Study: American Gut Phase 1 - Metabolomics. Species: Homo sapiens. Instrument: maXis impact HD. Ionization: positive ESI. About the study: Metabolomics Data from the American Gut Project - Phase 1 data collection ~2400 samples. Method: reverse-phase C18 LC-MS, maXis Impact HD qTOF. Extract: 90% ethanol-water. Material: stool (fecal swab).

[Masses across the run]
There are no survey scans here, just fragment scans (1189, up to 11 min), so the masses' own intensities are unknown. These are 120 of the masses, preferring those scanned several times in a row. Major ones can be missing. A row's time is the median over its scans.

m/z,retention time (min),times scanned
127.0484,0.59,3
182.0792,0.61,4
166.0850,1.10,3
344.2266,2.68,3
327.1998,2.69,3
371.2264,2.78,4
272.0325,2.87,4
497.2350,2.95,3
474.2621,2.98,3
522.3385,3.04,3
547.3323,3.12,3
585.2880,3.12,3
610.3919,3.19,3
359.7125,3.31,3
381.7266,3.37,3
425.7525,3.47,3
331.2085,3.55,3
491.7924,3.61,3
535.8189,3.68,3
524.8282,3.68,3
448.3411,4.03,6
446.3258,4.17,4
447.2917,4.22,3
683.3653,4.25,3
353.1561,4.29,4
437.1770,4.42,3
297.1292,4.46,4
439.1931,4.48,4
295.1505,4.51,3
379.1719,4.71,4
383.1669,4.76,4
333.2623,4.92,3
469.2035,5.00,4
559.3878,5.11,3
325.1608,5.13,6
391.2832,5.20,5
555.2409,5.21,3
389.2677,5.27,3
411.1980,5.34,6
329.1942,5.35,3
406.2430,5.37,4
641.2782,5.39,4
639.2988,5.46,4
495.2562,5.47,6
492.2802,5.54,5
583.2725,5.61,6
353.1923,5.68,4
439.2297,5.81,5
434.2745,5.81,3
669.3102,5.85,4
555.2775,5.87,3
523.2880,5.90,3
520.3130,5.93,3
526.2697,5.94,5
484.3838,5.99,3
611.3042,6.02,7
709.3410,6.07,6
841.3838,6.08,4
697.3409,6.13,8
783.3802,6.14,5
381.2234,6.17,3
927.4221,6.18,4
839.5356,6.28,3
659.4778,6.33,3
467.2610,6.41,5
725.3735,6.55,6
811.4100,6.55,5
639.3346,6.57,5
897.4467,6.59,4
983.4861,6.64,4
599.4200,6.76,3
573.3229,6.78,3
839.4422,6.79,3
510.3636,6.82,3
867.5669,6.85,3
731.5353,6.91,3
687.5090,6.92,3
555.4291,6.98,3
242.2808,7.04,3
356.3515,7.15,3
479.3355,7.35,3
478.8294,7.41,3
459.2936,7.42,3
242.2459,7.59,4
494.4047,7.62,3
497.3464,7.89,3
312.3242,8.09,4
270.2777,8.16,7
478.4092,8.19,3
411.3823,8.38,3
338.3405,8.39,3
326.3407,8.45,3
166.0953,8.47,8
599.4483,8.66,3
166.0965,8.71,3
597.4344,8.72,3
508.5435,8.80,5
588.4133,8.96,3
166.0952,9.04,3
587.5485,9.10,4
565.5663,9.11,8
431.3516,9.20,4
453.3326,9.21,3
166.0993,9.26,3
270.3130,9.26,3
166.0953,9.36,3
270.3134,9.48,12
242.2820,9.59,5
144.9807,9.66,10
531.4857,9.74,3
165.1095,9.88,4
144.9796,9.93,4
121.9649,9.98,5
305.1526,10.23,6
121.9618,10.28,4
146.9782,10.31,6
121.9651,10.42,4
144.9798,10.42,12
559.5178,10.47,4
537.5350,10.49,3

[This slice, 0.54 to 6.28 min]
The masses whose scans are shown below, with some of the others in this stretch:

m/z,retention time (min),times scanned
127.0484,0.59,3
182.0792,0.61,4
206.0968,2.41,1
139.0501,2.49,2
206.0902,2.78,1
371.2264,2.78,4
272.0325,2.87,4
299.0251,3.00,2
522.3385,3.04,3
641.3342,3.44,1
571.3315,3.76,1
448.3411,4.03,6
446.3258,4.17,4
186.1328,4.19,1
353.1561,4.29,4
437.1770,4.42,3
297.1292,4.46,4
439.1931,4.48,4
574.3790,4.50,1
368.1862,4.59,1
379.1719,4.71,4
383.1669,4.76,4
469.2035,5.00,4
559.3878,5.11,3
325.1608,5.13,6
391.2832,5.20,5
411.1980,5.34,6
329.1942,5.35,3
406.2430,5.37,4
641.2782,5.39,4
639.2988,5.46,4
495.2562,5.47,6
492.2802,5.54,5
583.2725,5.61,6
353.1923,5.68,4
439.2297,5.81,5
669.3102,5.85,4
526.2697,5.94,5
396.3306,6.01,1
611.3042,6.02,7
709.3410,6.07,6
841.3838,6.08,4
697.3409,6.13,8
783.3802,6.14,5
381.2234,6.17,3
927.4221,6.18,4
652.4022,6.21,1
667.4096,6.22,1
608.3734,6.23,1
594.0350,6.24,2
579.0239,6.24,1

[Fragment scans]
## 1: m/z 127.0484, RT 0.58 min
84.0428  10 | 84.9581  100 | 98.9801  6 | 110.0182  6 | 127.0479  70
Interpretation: Reads as inorganic or metal-containing ion. A better scan would help confirm this. Estimated probability 0.70.

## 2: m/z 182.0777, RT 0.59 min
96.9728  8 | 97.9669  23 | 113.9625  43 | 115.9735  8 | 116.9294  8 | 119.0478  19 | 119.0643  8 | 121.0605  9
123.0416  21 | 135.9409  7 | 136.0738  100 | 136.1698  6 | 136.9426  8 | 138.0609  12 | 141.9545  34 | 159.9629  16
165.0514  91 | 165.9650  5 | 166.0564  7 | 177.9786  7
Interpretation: Reads as inorganic or metal-containing ion. A better scan would help confirm this. Estimated probability 0.58.

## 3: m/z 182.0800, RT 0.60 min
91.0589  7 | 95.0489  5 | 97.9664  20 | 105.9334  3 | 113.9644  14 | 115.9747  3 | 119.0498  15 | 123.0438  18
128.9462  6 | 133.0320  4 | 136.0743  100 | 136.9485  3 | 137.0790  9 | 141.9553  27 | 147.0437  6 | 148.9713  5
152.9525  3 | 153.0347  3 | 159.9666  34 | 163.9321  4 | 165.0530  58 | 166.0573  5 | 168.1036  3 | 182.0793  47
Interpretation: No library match. No confident formula. Precursor loses NH3 to 165.0530, CH2O2 to 136.0743.

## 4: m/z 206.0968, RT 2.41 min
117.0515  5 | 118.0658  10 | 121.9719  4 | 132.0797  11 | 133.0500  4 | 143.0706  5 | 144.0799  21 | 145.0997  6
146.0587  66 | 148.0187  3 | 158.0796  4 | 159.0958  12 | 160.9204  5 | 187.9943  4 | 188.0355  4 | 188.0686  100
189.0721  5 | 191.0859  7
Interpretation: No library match. No confident formula. Fragments with one fitting formula: 132.0797 C9H10N+.

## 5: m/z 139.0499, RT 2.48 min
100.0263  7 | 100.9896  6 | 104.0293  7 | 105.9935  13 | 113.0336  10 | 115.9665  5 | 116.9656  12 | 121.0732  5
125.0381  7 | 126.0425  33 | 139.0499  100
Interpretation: Likely formula C6H6N2O2 ([M+H]+, ion C6H7N2O2+).

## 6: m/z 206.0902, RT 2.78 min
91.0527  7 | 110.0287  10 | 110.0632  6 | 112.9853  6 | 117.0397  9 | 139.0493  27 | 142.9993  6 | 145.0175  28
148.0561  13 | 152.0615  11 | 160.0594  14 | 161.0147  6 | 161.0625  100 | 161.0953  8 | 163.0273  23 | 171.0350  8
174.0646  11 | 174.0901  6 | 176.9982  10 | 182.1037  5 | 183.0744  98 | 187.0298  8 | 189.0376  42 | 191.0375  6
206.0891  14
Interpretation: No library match. No confident formula. Precursor loses CH4O to 174.0646. Fragments with one fitting formula: 139.0493 C6H7N2O2+.

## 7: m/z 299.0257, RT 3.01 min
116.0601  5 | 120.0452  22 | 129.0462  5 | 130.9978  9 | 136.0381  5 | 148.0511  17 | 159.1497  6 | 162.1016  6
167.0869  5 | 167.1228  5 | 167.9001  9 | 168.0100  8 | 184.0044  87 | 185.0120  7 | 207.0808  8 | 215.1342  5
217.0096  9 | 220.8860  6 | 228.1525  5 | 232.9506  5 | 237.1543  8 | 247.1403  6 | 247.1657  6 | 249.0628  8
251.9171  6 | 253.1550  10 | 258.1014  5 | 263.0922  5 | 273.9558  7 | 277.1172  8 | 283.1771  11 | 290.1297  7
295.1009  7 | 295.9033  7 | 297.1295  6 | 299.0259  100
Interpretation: Ion formula probably C10H11N4O3S2+. Estimated probability 0.58.
Peaks:
  m/z 130.9978 C5H7S2+ (loss of C5H4N4O3)
  m/z 148.0511 C7H6N3O+ (loss of C3H5NO2S2)
  m/z 184.0044 C5H4N4O2S+•
  m/z 185.0120 C5H5N4O2S+ (loss of C5H6OS)
  m/z 217.0096 C7H9N2O2S2+ (loss of C3H2N2O)
  m/z 299.0259 C10H11N4O3S2+ precursor
Candidates for C10H10N4O3S2 [M+H]+, with the chance of each:
  0.09 Cc1nnc(NS(=O)(=O)c2ccc(NC=O)cc2)s1 (in silico)
  0.03 4-[(5-methyl-1,3,4-thiadiazol-2-yl)sulfamoyl]benzamide, Cc1nnc(NS(=O)(=O)c2ccc(C(N)=O)cc2)s1
  0.88 none of these

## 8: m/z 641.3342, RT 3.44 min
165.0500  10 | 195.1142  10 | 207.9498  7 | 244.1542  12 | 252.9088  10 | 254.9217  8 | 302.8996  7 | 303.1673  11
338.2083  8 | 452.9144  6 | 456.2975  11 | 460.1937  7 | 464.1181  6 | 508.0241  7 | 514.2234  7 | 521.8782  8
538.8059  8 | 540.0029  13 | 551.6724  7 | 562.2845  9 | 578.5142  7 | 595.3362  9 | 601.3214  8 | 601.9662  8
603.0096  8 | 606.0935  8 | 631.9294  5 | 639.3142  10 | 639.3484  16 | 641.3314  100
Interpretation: Ion formula probably C27H54NaO15+. Another ion of the same compound would help confirm this.

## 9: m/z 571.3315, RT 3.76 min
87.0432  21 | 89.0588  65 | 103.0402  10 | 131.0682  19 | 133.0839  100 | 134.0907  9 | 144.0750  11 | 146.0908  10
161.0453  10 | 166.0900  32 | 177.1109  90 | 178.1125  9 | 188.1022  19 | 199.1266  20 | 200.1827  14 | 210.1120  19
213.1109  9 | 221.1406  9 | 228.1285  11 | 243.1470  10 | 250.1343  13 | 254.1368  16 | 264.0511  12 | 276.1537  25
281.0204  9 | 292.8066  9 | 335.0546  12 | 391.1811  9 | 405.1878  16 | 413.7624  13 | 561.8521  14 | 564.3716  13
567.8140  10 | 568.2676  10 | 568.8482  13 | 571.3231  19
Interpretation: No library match. No confident formula. Fragments with one fitting formula: 89.0588 C4H9O2+, 87.0432 C4H7O2+. Possible markers: 89.0588 (polyethylene glycol unit).

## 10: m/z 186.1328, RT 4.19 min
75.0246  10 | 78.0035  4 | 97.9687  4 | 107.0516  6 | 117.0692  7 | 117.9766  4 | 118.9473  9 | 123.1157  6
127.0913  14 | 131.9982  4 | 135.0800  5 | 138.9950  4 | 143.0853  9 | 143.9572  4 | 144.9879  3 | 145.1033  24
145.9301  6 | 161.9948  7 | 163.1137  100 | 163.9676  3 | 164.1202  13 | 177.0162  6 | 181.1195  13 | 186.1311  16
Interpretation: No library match. No confident formula.

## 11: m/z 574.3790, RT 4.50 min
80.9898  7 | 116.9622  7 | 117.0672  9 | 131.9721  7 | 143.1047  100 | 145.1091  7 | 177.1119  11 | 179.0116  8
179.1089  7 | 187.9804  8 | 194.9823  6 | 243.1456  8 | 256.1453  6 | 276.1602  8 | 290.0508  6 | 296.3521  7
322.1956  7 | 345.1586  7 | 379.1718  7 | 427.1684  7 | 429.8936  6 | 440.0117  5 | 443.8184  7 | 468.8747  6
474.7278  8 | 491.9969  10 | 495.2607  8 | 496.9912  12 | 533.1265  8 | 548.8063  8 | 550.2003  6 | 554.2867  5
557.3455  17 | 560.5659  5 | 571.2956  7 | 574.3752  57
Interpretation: Composition C26H56NO12+; not identified further. A better scan would help confirm this. Some main peaks are unassigned, so the spectrum may be mixed.

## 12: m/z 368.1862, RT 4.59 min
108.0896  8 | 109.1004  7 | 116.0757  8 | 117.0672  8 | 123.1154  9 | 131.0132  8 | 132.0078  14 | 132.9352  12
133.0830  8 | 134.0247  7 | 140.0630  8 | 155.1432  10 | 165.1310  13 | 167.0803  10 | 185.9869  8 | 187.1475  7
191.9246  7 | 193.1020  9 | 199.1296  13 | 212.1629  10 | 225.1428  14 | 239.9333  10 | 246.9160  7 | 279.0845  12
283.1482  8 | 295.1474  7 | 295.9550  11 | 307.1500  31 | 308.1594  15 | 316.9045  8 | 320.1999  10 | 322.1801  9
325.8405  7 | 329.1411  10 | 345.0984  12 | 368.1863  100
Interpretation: Ion formula probably C22H26NO4+.

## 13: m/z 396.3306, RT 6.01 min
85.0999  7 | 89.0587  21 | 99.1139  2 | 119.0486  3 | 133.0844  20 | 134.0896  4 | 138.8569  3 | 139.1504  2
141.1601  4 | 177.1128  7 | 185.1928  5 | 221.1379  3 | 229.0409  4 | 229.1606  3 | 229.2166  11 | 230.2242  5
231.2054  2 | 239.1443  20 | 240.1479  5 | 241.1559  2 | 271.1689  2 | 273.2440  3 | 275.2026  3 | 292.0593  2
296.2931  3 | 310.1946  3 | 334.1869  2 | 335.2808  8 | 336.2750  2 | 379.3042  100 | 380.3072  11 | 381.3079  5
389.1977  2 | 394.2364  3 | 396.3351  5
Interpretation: Likely formula C20H42O6 ([M+NH4]+, ion C20H46NO6+). Estimated probability 0.86. Likely class: Organooxygen compounds. A better scan would help confirm this.
Peaks:
  m/z 89.0587 C4H9O2+
  m/z 177.1128 C8H17O4+
  m/z 379.3042 C20H43O6+ (loss of NH3)
  m/z 396.3351 C20H46NO6+ precursor
Candidates for C20H42O6 [M+NH4]+, with the chance of each:
  0.45 2-[2-[2-[2-(2-decoxyethoxy)ethoxy]ethoxy]ethoxy]ethanol, CCCCCCCCCCOCCOCCOCCOCCOCCO
  0.05 CCCCC(C)CCCCOCCOCCOCCOCCOCCO
  0.03 CCCCCC(CCC)COCCOCCOCCOCCOCCO
  0.47 none of these

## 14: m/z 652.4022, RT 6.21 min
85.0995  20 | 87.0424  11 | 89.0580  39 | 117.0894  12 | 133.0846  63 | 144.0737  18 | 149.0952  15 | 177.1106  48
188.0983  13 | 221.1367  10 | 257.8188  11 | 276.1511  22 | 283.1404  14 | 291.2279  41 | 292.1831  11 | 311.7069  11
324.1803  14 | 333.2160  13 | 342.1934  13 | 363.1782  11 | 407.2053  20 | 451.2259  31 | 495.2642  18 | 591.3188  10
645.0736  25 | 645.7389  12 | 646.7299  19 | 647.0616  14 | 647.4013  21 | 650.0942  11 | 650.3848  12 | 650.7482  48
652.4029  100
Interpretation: Ion formula probably C35H58NO10+. This spectrum alone may not be enough to confirm it.

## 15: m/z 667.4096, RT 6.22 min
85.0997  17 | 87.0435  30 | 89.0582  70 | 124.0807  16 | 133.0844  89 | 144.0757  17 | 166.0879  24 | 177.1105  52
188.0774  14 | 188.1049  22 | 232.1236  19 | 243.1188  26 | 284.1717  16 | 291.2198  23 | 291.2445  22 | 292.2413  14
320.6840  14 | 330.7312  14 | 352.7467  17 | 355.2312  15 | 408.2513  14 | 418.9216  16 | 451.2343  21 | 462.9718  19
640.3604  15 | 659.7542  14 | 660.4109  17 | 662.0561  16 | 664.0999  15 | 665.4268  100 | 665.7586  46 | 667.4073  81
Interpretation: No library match. No confident formula. Fragments with one fitting formula: 144.0757 C5H10N3O2+, 87.0435 C4H7O2+.

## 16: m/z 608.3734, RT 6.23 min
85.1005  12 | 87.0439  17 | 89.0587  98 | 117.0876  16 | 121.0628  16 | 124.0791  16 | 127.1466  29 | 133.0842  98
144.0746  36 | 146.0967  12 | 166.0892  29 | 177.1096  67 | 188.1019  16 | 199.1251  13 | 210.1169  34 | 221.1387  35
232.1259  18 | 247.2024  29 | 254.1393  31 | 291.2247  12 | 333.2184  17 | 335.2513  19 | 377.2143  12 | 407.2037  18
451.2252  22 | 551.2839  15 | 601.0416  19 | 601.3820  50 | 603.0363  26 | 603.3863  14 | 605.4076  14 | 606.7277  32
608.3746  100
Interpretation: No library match. No confident formula. Fragments with one fitting formula: 146.0967 C10H12N+, 89.0587 C4H9O2+, 87.0439 C4H7O2+, 85.1005 C6H13+. Possible markers: 89.0587 (polyethylene glycol unit).

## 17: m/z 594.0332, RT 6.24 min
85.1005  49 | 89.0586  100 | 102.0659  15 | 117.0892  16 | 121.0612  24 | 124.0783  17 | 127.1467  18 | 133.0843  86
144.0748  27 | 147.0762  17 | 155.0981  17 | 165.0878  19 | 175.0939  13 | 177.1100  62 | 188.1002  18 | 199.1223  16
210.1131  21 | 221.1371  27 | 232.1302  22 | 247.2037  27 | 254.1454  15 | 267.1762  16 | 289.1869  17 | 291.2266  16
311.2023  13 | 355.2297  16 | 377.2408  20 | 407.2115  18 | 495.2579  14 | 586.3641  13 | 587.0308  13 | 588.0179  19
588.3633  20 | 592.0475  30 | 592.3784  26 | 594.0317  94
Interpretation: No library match. No confident formula. Fragments with one fitting formula: 89.0586 C4H9O2+, 85.1005 C6H13+. Possible markers: 89.0586 (polyethylene glycol unit).

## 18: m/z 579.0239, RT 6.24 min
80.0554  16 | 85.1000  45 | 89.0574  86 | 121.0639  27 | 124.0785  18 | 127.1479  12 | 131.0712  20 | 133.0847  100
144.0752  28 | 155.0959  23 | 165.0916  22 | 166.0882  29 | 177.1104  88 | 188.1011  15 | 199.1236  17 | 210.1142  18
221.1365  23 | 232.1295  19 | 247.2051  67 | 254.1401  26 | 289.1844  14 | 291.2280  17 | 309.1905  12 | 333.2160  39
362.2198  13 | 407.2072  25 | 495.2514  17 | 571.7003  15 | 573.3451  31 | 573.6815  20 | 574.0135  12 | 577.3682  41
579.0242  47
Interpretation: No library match. No confident formula. Fragments with one fitting formula: 165.0916 C10H13O2+, 127.1479 C9H19+.

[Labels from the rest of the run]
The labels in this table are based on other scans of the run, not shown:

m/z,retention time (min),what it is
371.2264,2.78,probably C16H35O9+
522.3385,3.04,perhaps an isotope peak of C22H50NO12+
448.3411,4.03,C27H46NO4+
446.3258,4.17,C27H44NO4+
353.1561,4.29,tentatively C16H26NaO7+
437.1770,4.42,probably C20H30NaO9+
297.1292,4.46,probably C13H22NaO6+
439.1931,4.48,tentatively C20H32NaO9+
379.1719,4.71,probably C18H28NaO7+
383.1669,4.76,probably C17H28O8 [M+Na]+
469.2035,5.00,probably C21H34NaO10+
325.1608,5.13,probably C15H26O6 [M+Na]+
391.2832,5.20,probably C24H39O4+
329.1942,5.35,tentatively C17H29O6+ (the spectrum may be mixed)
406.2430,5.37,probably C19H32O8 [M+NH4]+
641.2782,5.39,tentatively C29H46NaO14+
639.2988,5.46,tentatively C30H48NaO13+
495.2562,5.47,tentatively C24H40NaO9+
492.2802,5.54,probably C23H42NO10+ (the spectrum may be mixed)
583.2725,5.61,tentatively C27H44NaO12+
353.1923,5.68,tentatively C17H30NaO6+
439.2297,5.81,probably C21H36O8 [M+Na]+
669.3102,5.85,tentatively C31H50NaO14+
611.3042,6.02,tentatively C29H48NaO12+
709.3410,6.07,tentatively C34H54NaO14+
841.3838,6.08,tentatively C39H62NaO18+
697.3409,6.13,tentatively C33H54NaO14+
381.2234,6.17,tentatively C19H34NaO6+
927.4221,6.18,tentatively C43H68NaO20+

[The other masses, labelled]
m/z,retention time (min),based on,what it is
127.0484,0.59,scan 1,probably an inorganic or metal-containing ion
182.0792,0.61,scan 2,probably an inorganic or metal-containing ion
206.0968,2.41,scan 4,unknown
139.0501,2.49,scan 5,probably C6H6N2O2 [M+H]+
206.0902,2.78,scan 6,unknown
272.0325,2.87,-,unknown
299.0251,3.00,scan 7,tentatively C10H11N4O3S2+
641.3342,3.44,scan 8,tentatively C27H54NaO15+
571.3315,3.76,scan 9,unknown
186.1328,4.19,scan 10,unknown
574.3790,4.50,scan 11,probably C26H56NO12+ (the spectrum may be mixed)
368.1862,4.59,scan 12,tentatively C22H26NO4+
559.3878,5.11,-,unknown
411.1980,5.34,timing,probably [M+Na]+ of the molecule that gives 406.2430 (C19H32O8)
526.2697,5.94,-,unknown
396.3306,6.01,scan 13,probably C20H42O6 [M+NH4]+
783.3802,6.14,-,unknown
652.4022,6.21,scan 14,tentatively C35H58NO10+
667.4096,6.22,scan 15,unknown
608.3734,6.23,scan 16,unknown
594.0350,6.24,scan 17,unknown
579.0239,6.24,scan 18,unknown

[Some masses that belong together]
- At 5.37 min, 2 masses probably come from one molecule, C19H32O8: 406.2430 [M+NH4]+ and 411.1980 [M+Na]+.